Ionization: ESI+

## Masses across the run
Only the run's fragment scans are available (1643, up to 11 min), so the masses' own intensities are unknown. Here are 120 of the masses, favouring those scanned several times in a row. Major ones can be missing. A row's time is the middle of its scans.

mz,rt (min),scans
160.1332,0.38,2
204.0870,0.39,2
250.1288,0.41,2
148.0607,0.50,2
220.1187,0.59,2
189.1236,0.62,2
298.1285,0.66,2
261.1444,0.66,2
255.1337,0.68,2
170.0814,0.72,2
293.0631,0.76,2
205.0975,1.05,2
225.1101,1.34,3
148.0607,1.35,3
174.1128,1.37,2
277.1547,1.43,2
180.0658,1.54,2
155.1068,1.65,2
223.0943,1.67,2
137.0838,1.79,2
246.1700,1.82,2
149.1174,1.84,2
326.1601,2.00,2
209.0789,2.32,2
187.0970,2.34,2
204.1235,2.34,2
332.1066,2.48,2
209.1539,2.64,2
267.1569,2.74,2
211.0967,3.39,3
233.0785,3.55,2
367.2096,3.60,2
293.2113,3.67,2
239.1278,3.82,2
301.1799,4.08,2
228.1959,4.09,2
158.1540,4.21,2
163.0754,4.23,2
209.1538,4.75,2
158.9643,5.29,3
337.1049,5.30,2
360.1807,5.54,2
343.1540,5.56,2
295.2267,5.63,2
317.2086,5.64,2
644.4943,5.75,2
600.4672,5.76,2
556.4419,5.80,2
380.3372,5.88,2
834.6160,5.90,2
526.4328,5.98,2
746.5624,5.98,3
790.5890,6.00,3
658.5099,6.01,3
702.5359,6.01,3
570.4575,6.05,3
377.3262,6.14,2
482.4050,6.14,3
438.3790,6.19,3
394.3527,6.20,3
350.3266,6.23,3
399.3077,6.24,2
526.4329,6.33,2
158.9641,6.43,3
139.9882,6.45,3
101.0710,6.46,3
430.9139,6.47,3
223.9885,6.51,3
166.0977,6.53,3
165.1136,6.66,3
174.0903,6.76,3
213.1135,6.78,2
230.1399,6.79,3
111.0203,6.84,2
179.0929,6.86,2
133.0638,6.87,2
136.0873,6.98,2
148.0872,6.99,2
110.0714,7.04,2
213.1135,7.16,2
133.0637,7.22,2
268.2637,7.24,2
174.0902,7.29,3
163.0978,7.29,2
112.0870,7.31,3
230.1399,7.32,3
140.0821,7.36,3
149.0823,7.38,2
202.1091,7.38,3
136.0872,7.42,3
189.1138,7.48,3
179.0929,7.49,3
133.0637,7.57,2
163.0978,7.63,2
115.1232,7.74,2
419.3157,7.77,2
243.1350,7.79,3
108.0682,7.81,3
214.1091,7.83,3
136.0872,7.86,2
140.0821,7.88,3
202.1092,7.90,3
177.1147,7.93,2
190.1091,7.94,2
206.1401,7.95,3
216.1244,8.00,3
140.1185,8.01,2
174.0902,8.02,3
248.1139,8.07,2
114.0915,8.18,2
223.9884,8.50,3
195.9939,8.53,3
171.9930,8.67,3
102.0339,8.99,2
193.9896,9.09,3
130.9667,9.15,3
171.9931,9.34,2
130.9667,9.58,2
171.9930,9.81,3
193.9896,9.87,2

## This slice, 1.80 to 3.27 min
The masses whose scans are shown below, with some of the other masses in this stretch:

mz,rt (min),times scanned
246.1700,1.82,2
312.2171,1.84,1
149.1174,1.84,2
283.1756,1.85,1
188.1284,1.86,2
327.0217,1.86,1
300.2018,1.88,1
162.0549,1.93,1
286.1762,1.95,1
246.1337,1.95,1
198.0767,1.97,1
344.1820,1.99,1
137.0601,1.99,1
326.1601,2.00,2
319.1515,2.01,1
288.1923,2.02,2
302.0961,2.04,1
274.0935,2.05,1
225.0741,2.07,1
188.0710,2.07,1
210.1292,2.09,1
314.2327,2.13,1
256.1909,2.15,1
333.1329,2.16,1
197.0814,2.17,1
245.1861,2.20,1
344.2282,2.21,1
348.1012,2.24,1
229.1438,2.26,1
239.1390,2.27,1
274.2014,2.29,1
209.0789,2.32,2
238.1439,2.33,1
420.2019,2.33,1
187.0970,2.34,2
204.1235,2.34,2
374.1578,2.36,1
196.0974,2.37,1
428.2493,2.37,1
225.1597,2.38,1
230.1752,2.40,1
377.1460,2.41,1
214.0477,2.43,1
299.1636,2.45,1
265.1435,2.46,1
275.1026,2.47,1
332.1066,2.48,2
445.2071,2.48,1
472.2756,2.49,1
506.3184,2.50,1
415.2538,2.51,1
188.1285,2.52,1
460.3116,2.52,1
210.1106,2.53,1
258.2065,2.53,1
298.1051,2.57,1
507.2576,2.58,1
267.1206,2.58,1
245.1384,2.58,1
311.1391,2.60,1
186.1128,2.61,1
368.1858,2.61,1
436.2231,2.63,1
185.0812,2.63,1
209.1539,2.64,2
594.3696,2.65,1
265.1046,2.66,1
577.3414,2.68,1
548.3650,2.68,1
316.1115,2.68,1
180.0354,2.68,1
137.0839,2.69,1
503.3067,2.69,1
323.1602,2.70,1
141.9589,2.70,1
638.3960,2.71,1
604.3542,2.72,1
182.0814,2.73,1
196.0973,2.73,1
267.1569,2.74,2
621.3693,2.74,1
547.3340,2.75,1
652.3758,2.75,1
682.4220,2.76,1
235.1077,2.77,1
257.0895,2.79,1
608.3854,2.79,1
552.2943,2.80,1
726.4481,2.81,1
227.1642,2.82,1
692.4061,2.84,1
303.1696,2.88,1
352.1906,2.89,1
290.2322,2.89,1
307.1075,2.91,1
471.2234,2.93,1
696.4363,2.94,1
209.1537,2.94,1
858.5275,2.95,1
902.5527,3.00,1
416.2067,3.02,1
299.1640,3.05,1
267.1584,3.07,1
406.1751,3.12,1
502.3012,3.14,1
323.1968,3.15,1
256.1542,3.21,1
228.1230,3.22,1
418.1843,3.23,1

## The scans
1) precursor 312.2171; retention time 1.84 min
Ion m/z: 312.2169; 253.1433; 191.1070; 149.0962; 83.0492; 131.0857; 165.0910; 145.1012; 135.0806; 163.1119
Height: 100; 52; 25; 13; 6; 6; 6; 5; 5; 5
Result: Ion C17H30NO4+, likely [M]+ of C17H30NO4; structure open. Estimated probability 0.94.
Ranked candidates for C17H30NO4 [M]+:
  C[N+](C)(C)CCOC(=O)CC1CCC(=O)C1CC=CCCO (in silico) 0.11
  none of these 0.89
Peaks:
  83.0492 = C5H7O+
  131.0857 = C10H11+
  135.0806 = C9H11O+
  145.1012 = C11H13+
  149.0962 = C10H13O+
  163.1119 = C11H15O+
  165.0910 = C10H13O2+
  253.1433 = C14H21O4+ (C3H9N lost)
  312.2169 = C17H30NO4+ precursor

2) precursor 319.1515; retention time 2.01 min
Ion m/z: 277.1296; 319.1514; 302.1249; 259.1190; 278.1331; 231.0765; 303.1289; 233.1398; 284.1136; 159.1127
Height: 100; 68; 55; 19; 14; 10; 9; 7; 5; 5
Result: Best ion formula, uncertain: C14H19N6O3+. Estimated probability 0.77.
Peaks:
  159.1127 = C7H15N2O2+
  231.0765 = C12H11N2O3+ (C2H8N4 lost)
  233.1398 = C12H17N4O+ (C2H2N2O2 lost)
  259.1190 = C13H15N4O2+ (CH4N2O lost)
  277.1296 = C13H17N4O3+ (CH2N2 lost)
  284.1136 = C14H14N5O2+ (H2O + NH3 lost)
  302.1249 = C14H16N5O3+ (NH3 lost)
  319.1514 = C14H19N6O3+ precursor

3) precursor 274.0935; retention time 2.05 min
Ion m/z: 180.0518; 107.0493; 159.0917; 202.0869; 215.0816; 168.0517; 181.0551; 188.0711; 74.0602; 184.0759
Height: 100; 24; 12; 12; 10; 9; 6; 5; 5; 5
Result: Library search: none. Tentative formulas, best first: C12H12N5O3+ 0.84. Top candidate: [M+H]+ of C12H11N5O3. Assuming C12H12N5O3+: assigned ions: 180.0518 C6H6N5O2+, 168.0517 C5H6N5O2+, 159.0917 C10H11N2+, 107.0493 C7H7O+.

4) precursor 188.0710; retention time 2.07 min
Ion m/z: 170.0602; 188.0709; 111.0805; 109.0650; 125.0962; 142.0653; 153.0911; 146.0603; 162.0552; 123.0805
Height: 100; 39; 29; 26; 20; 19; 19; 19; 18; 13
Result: Ion formula C11H10NO2+; adduct and structure open. May be an in-source fragment.

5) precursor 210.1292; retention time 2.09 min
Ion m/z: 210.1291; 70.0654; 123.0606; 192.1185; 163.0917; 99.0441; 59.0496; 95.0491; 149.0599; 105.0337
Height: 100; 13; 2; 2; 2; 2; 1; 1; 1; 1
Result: Ion C12H17FNO+, likely [M+H]+ of C12H16FNO; structure open. Estimated probability 0.90.
Ranked candidates for C12H16FNO [M+H]+:
  [(3S,4R)-4-(4-fluorophenyl)piperidin-3-yl]methanol, OCC1CNCCC1c1ccc(F)cc1 0.18
  none of these 0.82
Peaks:
  59.0496 = C3H7O+
  70.0654 = C4H8N+
  95.0491 = C6H7O+
  105.0337 = C7H5O+
  123.0606 = C8H8F+ (C4H9NO lost)
  163.0917 = C11H12F+ (CH5NO lost)
  192.1185 = C12H15FN+ (H2O lost)
  210.1291 = C12H17FNO+ precursor

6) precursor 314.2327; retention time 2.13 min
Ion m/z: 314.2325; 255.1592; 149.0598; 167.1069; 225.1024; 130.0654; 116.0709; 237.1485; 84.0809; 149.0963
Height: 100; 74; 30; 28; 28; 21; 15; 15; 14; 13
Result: Best ion formula, uncertain: C17H32NO4+. Estimated probability 0.89.
Peaks:
  84.0809 = C5H10N+
  116.0709 = C5H10NO2+
  130.0654 = C9H8N+
  149.0598 = C9H9O2+
  149.0963 = C10H13O+
  167.1069 = C10H15O2+
  237.1485 = C14H21O3+
  255.1592 = C14H23O4+ (C3H9N lost)
  314.2325 = C17H32NO4+ precursor

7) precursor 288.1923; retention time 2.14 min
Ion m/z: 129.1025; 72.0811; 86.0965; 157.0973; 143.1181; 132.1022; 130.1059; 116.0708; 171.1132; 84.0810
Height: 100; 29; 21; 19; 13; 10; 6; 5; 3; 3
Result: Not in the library, but it fragments like ValylIsoleucine (CCC(C)C(NC(=O)C(N)C(C)C)C(=O)O) offset by +57.0215 = +C2H3NO. So [M+H]+ of C13H25N3O4. The formula is firmer than the structure.
Peaks:
  72.0811 = C4H10N+
  84.0810 = C5H10N+
  86.0965 = C5H12N+
  116.0708 = C5H10NO2+
  129.1025 = C6H13N2O+
  132.1022 = C6H14NO2+
  143.1181 = C7H15N2O+

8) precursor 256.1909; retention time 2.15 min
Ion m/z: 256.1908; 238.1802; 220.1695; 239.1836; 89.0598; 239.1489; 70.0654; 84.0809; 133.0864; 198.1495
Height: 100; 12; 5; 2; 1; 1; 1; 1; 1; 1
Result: Ion C14H26NO3+, likely [M+H]+ of C14H25NO3; structure open. Estimated probability 0.85.
Peaks:
  70.0654 = C4H8N+
  84.0809 = C5H10N+
  198.1495 = C11H20NO2+ (C3H6O lost)
  220.1695 = C14H22NO+ (2 H2O lost)
  238.1802 = C14H24NO2+ (H2O lost)
  256.1908 = C14H26NO3+ precursor

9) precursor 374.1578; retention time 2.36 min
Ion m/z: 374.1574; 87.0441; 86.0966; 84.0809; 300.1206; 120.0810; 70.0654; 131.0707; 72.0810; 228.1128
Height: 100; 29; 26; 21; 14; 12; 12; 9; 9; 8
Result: Best ion formula, uncertain: C18H25NNaO6+. Estimated probability 0.51.
Peaks:
  70.0654 = C4H8N+
  72.0810 = C4H10N+
  84.0809 = C5H10N+
  86.0966 = C5H12N+
  87.0441 = C4H7O2+
  120.0810 = C8H10N+
  131.0707 = C6H11O3+
  228.1128 = C13H17NaO2+•
  300.1206 = C15H19NNaO4+ (C3H6O2 lost)
  374.1574 = C18H25NNaO6+ precursor

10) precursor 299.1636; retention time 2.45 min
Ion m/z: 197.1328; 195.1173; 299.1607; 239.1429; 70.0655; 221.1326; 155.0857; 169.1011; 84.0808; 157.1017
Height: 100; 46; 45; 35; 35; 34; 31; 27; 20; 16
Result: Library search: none. No formula scored well. Neutral losses: C2H4O2 to 239.1429. By mass alone: 169.1011 C13H13+, 157.1017 C12H13+, 155.0857 C12H11+, 84.0808 C5H10N+, 70.0655 C4H8N+. Often a marker: 84.0808 (lysine or pipecolate immonium), 70.0655 (proline immonium); isomers are possible.

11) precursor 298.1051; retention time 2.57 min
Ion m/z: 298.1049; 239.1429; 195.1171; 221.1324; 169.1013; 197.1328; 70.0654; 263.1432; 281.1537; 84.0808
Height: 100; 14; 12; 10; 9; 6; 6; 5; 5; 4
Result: Ion formula C15H17NNaO4+; adduct and structure open. This ion alone may not settle the call.

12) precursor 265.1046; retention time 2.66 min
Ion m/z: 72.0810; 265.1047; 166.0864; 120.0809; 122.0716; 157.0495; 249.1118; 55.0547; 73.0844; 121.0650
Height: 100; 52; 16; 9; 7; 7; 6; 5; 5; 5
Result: Best ion formula, uncertain: C12H18NaO5+. A better scan would help confirm this. Much of the strong signal is not assigned to this ion.

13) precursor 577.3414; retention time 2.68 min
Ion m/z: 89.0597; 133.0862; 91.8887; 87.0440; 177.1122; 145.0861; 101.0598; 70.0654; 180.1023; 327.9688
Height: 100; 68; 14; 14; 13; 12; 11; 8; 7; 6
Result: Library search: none. No formula scored well. By mass alone: 145.0861 C7H13O3+, 133.0862 C6H13O3+, 101.0598 C5H9O2+, 89.0597 C4H9O2+, 87.0440 C4H7O2+, 70.0654 C4H8N+. Often a marker: 133.0862 (polyethylene glycol unit), 89.0597 (polyethylene glycol unit); isomers are possible.

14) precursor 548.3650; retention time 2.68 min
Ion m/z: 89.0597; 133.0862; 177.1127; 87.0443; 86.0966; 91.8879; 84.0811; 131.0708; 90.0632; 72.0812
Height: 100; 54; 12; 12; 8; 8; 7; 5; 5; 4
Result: Best ion formula, uncertain: C24H54NO12+. Estimated probability 0.66.
Peaks:
  72.0812 = C4H10N+
  84.0811 = C5H10N+
  86.0966 = C5H12N+
  87.0443 = C4H7O2+
  89.0597 = C4H9O2+
  131.0708 = C6H11O3+
  133.0862 = C6H13O3+
  177.1127 = C8H17O4+

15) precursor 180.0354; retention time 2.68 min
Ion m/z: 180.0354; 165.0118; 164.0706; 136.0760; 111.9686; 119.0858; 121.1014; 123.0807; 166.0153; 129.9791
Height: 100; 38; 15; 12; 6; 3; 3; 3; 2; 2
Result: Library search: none. No formula scored well.

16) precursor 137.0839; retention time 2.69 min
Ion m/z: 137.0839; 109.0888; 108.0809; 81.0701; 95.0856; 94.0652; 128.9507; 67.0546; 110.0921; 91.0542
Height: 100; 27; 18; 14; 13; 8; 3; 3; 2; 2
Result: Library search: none. No formula scored well. Neutral losses: CO to 109.0888. By mass alone: 108.0809 C7H10N+, 95.0856 C7H11+, 94.0652 C6H8N+, 91.0542 C7H7+, 81.0701 C6H9+, 67.0546 C5H7+.

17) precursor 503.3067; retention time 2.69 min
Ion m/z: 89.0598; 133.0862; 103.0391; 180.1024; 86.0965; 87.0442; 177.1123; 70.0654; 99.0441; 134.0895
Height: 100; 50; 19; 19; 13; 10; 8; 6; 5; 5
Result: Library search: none. No formula scored well. By mass alone: 133.0862 C6H13O3+, 103.0391 C4H7O3+, 99.0441 C5H7O2+, 89.0598 C4H9O2+, 87.0442 C4H7O2+, 86.0965 C5H12N+, 70.0654 C4H8N+. Often a marker: 133.0862 (polyethylene glycol unit), 89.0598 (polyethylene glycol unit); isomers are possible.

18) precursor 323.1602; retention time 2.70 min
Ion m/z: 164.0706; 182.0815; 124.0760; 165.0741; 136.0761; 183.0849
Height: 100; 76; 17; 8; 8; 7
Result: Best ion formula, uncertain: C16H23N2O5+. Estimated probability 0.51.
Peaks:
  124.0760 = C7H10NO+
  136.0761 = C8H10NO+
  164.0706 = C9H10NO2+
  182.0815 = C9H12NO3+

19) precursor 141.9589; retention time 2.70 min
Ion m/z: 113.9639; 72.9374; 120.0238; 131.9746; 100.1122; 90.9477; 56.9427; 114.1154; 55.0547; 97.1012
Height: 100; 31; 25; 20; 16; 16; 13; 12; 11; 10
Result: Reads as inorganic or metal-containing ion. Estimated probability 0.80.

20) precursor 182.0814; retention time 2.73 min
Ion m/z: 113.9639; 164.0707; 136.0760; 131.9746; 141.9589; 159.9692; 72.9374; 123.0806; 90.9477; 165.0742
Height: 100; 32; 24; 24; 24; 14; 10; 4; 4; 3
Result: Best ion formula, uncertain: C9H12NO3+. Much of the strong signal is not assigned to this ion.

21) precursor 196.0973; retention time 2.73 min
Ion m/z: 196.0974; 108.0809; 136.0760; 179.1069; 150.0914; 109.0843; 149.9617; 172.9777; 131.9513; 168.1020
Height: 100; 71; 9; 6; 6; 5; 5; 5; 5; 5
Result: Best ion formula, uncertain: C10H14NO3+. Estimated probability 0.78.
Ranked candidates for C10H13NO3 [M+H]+:
  3-(5-formyl-2,4-dimethyl-1H-pyrrol-3-yl)propanoic acid, Cc1[nH]c(C=O)c(C)c1CCC(=O)O 0.14
  none of these 0.86
Peaks:
  108.0809 = C7H10N+ (C3H4O3 lost)
  136.0760 = C8H10NO+ (C2H4O2 lost)
  150.0914 = C9H12NO+ (CH2O2 lost)
  168.1020 = C9H14NO2+ (CO lost)
  196.0974 = C10H14NO3+ precursor

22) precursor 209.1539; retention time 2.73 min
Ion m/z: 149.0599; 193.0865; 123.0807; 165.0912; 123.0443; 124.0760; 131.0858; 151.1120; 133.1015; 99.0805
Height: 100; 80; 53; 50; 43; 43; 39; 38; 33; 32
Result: Best ion formula, uncertain: C13H21O2+. Estimated probability 0.86.
Ranked candidates for C13H20O2 [M+H]+:
  CC1CC=C2C(C)(C)CC(=O)CC2(C)O1 0.07
  CC1=CC(=O)CC(C)(C)C1C=CC(C)O 0.03
  none of these 0.90
Peaks:
  99.0805 = C6H11O+
  123.0443 = C7H7O2+ (C6H14 lost)
  123.0807 = C8H11O+ (C5H10O lost)
  131.0858 = C10H11+
  133.1015 = C10H13+ (C3H8O2 lost)
  151.1120 = C10H15O+ (C3H6O lost)
  165.0912 = C10H13O2+ (C3H8 lost)

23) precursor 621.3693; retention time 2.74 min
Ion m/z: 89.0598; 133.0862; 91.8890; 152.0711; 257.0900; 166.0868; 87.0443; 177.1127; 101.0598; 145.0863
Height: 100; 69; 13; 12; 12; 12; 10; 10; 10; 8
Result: Ion C27H57O15+, likely [M+H]+ of C27H56O15; structure open. A better scan would help confirm this. Estimated probability 0.83.
Ranked candidates for C27H56O15 [M+H]+:
  OCCOCCOCCOCCOCCOCCOCC(O)COCCOCCOCCOCCOCCOCCO (in silico) 0.11
  OCCOCCOCCOCCOCCOCCOCCOCCOCCOCCOCCOCOCCOCCO 0.11
  COC(O)COCCOCCOCCOCCOCCOCCOCCOCCOCCOCCOCCOCCO 0.03
  none of these 0.75
Peaks:
  87.0443 = C4H7O2+
  89.0598 = C4H9O2+
  101.0598 = C5H9O2+
  133.0862 = C6H13O3+
  145.0863 = C7H13O3+
  177.1127 = C8H17O4+

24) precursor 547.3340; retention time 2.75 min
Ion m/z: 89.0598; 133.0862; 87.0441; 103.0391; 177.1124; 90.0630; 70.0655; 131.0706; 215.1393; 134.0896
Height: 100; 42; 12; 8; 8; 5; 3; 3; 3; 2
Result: Likely dodecaethylene glycol, OCCOCCOCCOCCOCCOCCOCCOCCOCCOCCOCCOCCO (C24H50O13, [M+H]+). Estimated probability 0.82. Likely class: Organooxygen compounds.
Ranked candidates for C24H50O13 [M+H]+:
  dodecaethylene glycol, OCCOCCOCCOCCOCCOCCOCCOCCOCCOCCOCCOCCO 0.82
  none of these 0.18
Peaks:
  87.0441 = C4H7O2+
  89.0598 = C4H9O2+ (*CCOCCO)
  103.0391 = C4H7O3+
  133.0862 = C6H13O3+ (*CCOCCOCCO)
  177.1124 = C8H17O4+ (*CCOCCOCCOCCO)

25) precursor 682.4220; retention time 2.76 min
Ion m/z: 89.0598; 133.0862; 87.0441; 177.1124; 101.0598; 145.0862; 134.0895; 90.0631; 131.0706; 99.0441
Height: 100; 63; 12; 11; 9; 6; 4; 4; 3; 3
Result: Ion C29H64NO16+, likely [M+NH4]+ of C29H60O16; structure open. Estimated probability 0.79.
Ranked candidates for C29H60O16 [M+NH4]+:
  OCCOCCOCCOCCOCCOCCOCCOCC(O)COCCOCCOCCOCCOCCOCCO (in silico) 0.09
  COC(O)COCCOCCOCCOCCOCCOCCOCCOCCOCCOCCOCCOCCOCCO 0.05
  OCCOCCOCCOCCOCCOCCOCC(O)CC(O)COCCOCCOCCOCCOCCOCCO (in silico) 0.03
  none of these 0.83
Peaks:
  87.0441 = C4H7O2+
  89.0598 = C4H9O2+
  101.0598 = C5H9O2+
  133.0862 = C6H13O3+
  145.0862 = C7H13O3+
  177.1124 = C8H17O4+

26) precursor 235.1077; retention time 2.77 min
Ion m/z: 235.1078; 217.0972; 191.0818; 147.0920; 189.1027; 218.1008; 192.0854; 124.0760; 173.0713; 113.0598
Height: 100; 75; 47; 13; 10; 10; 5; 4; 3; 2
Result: Tentatively 4-(2-hydroxyethyl)-6,7-dimethyl-1H-quinoxaline-2,3-dione, Cc1cc2[nH]c(=O)c(=O)n(CCO)c2cc1C (C12H14N2O3, [M+H]+). Estimated probability 0.56.
Ranked candidates for C12H14N2O3 [M+H]+:
  4-(2-hydroxyethyl)-6,7-dimethyl-1H-quinoxaline-2,3-dione, Cc1cc2[nH]c(=O)c(=O)n(CCO)c2cc1C 0.56
  none of these 0.44
Peaks:
  124.0760 = C7H10NO+
  147.0920 = C9H11N2+ (C3H4O3 lost)
  189.1027 = C11H13N2O+ (CH2O2 lost)
  191.0818 = C10H11N2O2+ (C2H4O lost)
  217.0972 = C12H13N2O2+ (H2O lost)
  235.1078 = C12H15N2O3+ precursor

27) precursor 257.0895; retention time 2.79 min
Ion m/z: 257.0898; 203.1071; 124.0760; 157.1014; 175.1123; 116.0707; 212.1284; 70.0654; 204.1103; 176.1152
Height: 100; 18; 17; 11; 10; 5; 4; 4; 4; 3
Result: Comes out with scan 26, and together they fit one molecule, C12H14N2O3, as [M+H]+ there and [M+Na]+ here. The ion is then C12H14N2NaO3+.

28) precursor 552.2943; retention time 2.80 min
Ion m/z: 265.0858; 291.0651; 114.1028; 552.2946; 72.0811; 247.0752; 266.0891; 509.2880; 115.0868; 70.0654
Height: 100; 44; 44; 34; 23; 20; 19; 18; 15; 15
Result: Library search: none. No formula scored well. Neutral losses: HNCO to 509.2880. By mass alone: 115.0868 C5H11N2O+, 114.1028 C5H12N3+, 72.0811 C4H10N+, 70.0654 C4H8N+.

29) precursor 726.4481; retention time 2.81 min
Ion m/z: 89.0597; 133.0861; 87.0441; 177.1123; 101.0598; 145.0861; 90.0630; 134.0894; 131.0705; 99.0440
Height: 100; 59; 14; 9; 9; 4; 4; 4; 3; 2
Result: Ion C31H68NO17+, likely [M+NH4]+ of C31H64O17; structure open. Estimated probability 0.81. Likely class: Glycerolipids.
Ranked candidates for C31H64O17 [M+NH4]+:
  OCCOCCOCCOCCOCCOCCOCCOCC(O)COCCOCCOCCOCCOCCOCCOCCO (in silico) 0.07
  OCCOCCOCCOCCOCCOCCOCCOCCOCC(O)COCCOCCOCCOCCOCCOCCO (in silico) 0.03
  none of these 0.90
Peaks:
  87.0441 = C4H7O2+
  89.0597 = C4H9O2+
  101.0598 = C5H9O2+
  133.0861 = C6H13O3+
  145.0861 = C7H13O3+
  177.1123 = C8H17O4+

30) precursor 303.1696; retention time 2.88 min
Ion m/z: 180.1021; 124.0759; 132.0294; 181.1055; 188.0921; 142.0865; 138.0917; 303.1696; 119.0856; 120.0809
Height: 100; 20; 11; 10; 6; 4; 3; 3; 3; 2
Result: Best ion formula, uncertain: C17H23N2O3+. Estimated probability 0.53.
Peaks:
  124.0759 = C7H10NO+
  180.1021 = C10H14NO2+
  303.1696 = C17H23N2O3+ precursor

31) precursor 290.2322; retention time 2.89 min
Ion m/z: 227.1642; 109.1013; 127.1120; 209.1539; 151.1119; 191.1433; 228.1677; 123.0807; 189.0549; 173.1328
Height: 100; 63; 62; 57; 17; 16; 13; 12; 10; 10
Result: Ion C15H32NO4+, likely [M+NH4]+ of C15H28O4; structure open. Estimated probability 0.85.
Peaks:
  109.1013 = C8H13+
  123.0807 = C8H11O+
  127.1120 = C8H15O+
  151.1119 = C10H15O+
  173.1328 = C13H17+
  191.1433 = C13H19O+
  209.1539 = C13H21O2+
  227.1642 = C13H23O3+

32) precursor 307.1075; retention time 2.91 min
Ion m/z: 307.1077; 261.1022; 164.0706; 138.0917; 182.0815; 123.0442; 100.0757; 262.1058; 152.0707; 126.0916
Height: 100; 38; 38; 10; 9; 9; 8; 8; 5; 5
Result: Best ion formula, uncertain: C18H15N2O3+. Estimated probability 0.59.
Peaks:
  123.0442 = C7H7O2+
  152.0707 = C8H10NO2+
  164.0706 = C9H10NO2+
  261.1022 = C17H13N2O+ (CH2O2 lost)
  307.1077 = C18H15N2O3+ precursor

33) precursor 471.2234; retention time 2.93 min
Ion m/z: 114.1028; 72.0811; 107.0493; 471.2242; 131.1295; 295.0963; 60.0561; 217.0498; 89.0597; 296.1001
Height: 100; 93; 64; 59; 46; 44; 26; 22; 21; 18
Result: Best ion formula, uncertain: C24H31N4O6+. Estimated probability 0.55.
Peaks:
  72.0811 = C4H10N+
  107.0493 = C7H7O+
  114.1028 = C5H12N3+
  131.1295 = C5H15N4+
  217.0498 = C12H9O4+
  295.0963 = C18H15O4+
  471.2242 = C24H31N4O6+ precursor

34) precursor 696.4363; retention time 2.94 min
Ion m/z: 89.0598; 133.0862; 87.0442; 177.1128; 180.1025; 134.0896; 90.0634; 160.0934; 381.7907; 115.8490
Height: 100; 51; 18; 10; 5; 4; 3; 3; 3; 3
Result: Likely HO-PEG15-OH, OCCOCCOCCOCCOCCOCCOCCOCCOCCOCCOCCOCCOCCOCCOCCO (C30H62O16, [M+NH4]+). Estimated probability 0.86. Likely class: Organooxygen compounds.
Ranked candidates for C30H62O16 [M+NH4]+:
  HO-PEG15-OH, OCCOCCOCCOCCOCCOCCOCCOCCOCCOCCOCCOCCOCCOCCOCCO 0.86
  none of these 0.14
Peaks:
  87.0442 = C4H7O2+
  89.0598 = C4H9O2+ (*CCOCCO)
  133.0862 = C6H13O3+ (*CCOCCOCCO)
  177.1128 = C8H17O4+ (*CCOCCOCCOCCO)
  180.1025 = C10H14NO2+

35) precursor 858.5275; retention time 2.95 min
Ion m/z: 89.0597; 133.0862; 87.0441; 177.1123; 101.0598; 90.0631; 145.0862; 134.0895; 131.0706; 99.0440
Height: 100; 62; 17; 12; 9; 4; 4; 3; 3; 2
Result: Best ion formula, uncertain: C37H80NO20+. Estimated probability 0.69.
Peaks:
  87.0441 = C4H7O2+
  89.0597 = C4H9O2+
  101.0598 = C5H9O2+
  133.0862 = C6H13O3+
  145.0862 = C7H13O3+
  177.1123 = C8H17O4+

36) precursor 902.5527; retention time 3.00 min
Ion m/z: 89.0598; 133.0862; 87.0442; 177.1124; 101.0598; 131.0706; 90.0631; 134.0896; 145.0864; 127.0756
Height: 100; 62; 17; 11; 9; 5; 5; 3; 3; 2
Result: Best ion formula, uncertain: C39H84NO21+. Estimated probability 0.61.
Peaks:
  87.0442 = C4H7O2+
  89.0598 = C4H9O2+
  101.0598 = C5H9O2+
  131.0706 = C6H11O3+
  133.0862 = C6H13O3+
  177.1124 = C8H17O4+

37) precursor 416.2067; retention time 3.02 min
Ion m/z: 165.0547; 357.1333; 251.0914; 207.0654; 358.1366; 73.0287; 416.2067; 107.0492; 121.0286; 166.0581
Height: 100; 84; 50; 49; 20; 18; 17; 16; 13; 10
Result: Best ion formula, uncertain: C23H30NO6+. Estimated probability 0.55.
Peaks:
  73.0287 = C3H5O2+
  107.0492 = C7H7O+
  121.0286 = C7H5O2+
  165.0547 = C9H9O3+
  207.0654 = C11H11O4+
  251.0914 = C13H15O5+
  357.1333 = C20H21O6+ (C3H9N lost)
  416.2067 = C23H30NO6+ precursor

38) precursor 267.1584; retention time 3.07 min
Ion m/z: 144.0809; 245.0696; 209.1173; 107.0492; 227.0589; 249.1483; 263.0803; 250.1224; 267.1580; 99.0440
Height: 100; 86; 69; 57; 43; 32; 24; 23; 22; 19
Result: Ion formula C15H23O4+; adduct and structure open. Estimated probability 0.99.
Peaks:
  99.0440 = C5H7O2+
  107.0492 = C7H7O+
  209.1173 = C12H17O3+ (C3H6O lost)
  249.1483 = C15H21O3+ (H2O lost)
  267.1580 = C15H23O4+ precursor

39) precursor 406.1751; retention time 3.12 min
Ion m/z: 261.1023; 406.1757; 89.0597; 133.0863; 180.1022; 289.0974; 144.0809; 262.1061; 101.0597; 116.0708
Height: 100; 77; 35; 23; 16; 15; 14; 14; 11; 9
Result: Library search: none. No formula scored well. By mass alone: 144.0809 C10H10N+, 133.0863 C6H13O3+, 116.0708 C5H10NO2+, 101.0597 C5H9O2+, 89.0597 C4H9O2+. Often a marker: 133.0863 (polyethylene glycol unit), 89.0597 (polyethylene glycol unit); isomers are possible.

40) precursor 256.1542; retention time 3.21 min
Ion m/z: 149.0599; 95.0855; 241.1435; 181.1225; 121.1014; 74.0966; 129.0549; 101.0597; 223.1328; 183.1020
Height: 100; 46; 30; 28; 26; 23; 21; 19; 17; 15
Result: Best ion formula, uncertain: C13H22NO4+. Estimated probability 0.84. Likely class: Benzene and substituted derivatives.
Peaks:
  95.0855 = C7H11+
  101.0597 = C5H9O2+
  121.1014 = C9H13+
  129.0549 = C6H9O3+
  181.1225 = C11H17O2+ (C2H5NO2 lost)
  183.1020 = C10H15O3+ (C3H7NO lost)

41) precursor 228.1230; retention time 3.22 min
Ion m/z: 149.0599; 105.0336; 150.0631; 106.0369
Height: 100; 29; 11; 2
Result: Likely 2-(2-Hydroxyethoxy)ethyl benzoate, O=C(OCCOCCO)c1ccccc1 (C11H14O4, [M+NH4]+). Estimated probability 0.82. Likely class: Benzene and substituted derivatives.
Ranked candidates for C11H14O4 [M+NH4]+:
  2-(2-Hydroxyethoxy)ethyl benzoate, O=C(OCCOCCO)c1ccccc1 0.82
  none of these 0.18
Peaks:
  105.0336 = C7H5O+ benzoyl
  149.0599 = C9H9O2+ (*CCOC(=O)c1ccccc1)

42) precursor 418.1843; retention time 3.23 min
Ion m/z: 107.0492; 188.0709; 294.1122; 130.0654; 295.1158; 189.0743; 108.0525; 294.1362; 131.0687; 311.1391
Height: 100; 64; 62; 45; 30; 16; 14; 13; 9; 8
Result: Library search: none. No formula scored well. By mass alone: 130.0654 C9H8N+, 107.0492 C7H7O+. Often a marker: 130.0654 (indole methylene); isomers are possible.

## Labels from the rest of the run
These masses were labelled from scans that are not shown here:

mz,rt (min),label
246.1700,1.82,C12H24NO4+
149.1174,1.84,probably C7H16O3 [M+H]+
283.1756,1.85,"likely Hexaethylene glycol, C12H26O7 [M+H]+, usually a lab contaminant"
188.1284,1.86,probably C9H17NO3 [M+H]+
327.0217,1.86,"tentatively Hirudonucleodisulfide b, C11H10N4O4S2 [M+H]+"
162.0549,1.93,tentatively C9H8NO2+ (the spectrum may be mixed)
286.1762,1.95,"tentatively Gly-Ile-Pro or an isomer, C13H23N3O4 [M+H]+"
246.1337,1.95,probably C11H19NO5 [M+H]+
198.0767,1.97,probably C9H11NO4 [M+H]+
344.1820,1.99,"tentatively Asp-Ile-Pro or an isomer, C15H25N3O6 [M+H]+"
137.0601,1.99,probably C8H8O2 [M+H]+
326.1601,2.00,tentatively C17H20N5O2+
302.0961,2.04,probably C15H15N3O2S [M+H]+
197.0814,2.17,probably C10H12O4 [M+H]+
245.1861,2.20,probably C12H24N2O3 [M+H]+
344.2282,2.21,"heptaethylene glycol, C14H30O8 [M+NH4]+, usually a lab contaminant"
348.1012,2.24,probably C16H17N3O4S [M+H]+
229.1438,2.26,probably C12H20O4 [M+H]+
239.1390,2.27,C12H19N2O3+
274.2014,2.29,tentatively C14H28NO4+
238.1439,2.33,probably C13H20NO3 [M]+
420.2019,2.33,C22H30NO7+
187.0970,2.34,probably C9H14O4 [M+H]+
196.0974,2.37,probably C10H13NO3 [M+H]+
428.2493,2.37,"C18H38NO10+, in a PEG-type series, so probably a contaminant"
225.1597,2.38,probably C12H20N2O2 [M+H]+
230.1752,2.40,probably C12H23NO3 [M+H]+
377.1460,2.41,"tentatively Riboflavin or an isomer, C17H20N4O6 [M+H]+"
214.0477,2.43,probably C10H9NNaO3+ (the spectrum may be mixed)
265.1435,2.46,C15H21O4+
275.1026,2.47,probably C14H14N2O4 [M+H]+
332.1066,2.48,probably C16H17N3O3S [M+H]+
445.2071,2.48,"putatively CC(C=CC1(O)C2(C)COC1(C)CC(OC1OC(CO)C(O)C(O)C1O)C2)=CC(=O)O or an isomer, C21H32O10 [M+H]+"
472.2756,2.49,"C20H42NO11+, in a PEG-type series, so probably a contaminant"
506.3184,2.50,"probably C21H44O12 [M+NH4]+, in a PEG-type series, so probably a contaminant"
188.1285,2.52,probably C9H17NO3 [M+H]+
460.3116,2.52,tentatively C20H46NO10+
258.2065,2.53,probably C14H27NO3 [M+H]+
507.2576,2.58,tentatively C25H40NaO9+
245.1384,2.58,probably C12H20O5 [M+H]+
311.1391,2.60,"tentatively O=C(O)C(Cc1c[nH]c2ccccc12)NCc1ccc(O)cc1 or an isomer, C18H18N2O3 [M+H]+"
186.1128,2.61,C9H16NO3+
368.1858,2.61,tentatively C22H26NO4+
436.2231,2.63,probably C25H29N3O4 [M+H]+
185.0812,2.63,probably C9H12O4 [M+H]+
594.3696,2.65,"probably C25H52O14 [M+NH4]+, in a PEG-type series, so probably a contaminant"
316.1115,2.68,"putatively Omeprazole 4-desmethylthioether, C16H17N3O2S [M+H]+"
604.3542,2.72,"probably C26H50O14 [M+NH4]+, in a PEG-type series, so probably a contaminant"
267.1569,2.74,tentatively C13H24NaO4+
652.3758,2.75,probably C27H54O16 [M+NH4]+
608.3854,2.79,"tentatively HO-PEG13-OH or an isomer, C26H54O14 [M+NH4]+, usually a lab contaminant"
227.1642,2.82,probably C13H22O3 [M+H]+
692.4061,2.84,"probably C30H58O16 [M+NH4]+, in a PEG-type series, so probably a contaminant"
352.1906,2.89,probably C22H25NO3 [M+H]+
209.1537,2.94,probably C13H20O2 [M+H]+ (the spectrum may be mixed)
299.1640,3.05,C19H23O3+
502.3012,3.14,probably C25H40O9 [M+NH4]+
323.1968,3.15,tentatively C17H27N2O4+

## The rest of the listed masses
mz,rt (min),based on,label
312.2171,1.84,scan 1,probably C17H30NO4 [M]+
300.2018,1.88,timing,"probably [M+NH4]+ of the molecule that gives 283.1756 (likely Hexaethylene glycol), usually a lab contaminant"
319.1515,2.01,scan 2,tentatively C14H19N6O3+
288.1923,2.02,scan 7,probably C13H25N3O4 [M+H]+
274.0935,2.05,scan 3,no label
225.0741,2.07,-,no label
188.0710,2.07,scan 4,probably C11H10NO2+
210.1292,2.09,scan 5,probably C12H16FNO [M+H]+
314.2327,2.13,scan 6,tentatively C17H32NO4+
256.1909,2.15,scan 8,probably C14H25NO3 [M+H]+
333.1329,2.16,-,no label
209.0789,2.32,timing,probably [M+Na]+ of the molecule that gives 187.0970 (C9H14O4)
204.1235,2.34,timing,probably [M+NH4]+ of the molecule that gives 187.0970 (C9H14O4)
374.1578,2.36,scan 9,tentatively C18H25NNaO6+
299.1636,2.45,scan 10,no label
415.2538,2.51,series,"probably a PEG-type polymer or detergent, in a series with steps of C2H4O"
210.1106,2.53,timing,probably [M+Na]+ of the molecule that gives 188.1285 (C9H17NO3)
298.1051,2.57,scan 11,probably C15H17NNaO4+
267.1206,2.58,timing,probably [M+Na]+ of the molecule that gives 245.1384 (C12H20O5)
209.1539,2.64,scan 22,tentatively C13H21O2+
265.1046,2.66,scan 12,tentatively C12H18NaO5+ (the spectrum may be mixed)
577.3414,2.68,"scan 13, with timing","probably [M+H]+ of the molecule that gives 594.3696 (C25H52O14), in a PEG-type series, so probably a contaminant"
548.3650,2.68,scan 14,tentatively C24H54NO12+
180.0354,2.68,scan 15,no label
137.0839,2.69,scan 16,no label
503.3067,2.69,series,"probably a PEG-type polymer or detergent, in a series with steps of C2H4O"
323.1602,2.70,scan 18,tentatively C16H23N2O5+
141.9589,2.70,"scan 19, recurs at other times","probably an inorganic or metal-containing ion (perhaps background, or a peak's tail)"
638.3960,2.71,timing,probably [M+NH4]+ of the molecule that gives 621.3693 (C27H56O15)
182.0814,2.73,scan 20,tentatively C9H12NO3+ (the spectrum may be mixed)
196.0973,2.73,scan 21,tentatively C10H14NO3+
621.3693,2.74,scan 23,probably C27H56O15 [M+H]+
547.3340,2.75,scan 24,"likely dodecaethylene glycol, C24H50O13 [M+H]+, usually a lab contaminant"
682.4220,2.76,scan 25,"probably C29H60O16 [M+NH4]+, in a PEG-type series, so probably a contaminant"
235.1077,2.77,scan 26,"tentatively 4-(2-hydroxyethyl)-6,7-dimethyl-1H-quinoxaline-2,3-dione, C12H14N2O3 [M+H]+"
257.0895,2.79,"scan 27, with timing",probably [M+Na]+ of the molecule that gives 235.1077 (C12H14N2O3)
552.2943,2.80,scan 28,no label
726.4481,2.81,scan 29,"probably C31H64O17 [M+NH4]+, in a PEG-type series, so probably a contaminant"
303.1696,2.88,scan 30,tentatively C17H23N2O3+
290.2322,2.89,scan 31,probably C15H28O4 [M+NH4]+
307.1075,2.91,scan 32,tentatively C18H15N2O3+
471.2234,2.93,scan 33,tentatively C24H31N4O6+
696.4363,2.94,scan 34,"likely HO-PEG15-OH, C30H62O16 [M+NH4]+, usually a lab contaminant"
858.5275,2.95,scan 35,"tentatively C37H80NO20+, in a PEG-type series, so probably a contaminant"
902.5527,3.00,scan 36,"tentatively C39H84NO21+, in a PEG-type series, so probably a contaminant"
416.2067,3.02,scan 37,tentatively C23H30NO6+
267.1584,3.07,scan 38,C15H23O4+
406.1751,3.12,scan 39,no label
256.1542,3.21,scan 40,tentatively C13H22NO4+
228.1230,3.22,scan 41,"likely 2-(2-Hydroxyethoxy)ethyl benzoate, C11H14O4 [M+NH4]+, usually a lab contaminant"
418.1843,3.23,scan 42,no label

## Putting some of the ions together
- At 1.85 min, 2 masses probably come from one molecule, likely Hexaethylene glycol (C12H26O7), usually a lab contaminant: 283.1756 [M+H]+ and 300.2018 [M+NH4]+.
- At 2.34 min, 3 masses probably come from one molecule, C9H14O4: 187.0970 [M+H]+, 209.0789 [M+Na]+ and 204.1235 [M+NH4]+.
- At 2.52 min, 2 masses probably come from one molecule, C9H17NO3: 188.1285 [M+H]+ and 210.1106 [M+Na]+.
- At 2.58 min, 2 masses probably come from one molecule, C12H20O5: 245.1384 [M+H]+ and 267.1206 [M+Na]+.
- At 2.65 min, 2 masses probably come from one molecule, C25H52O14, in a PEG-type series, so probably a contaminant: 594.3696 [M+NH4]+ and 577.3414 [M+H]+.
- At 2.74 min, 2 masses probably come from one molecule, C27H56O15: 621.3693 [M+H]+ and 638.3960 [M+NH4]+.
- At 2.77 min, 2 masses probably come from one molecule, tentatively 4-(2-hydroxyethyl)-6,7-dimethyl-1H-quinoxaline-2,3-dione (C12H14N2O3): 235.1077 [M+H]+ and 257.0895 [M+Na]+.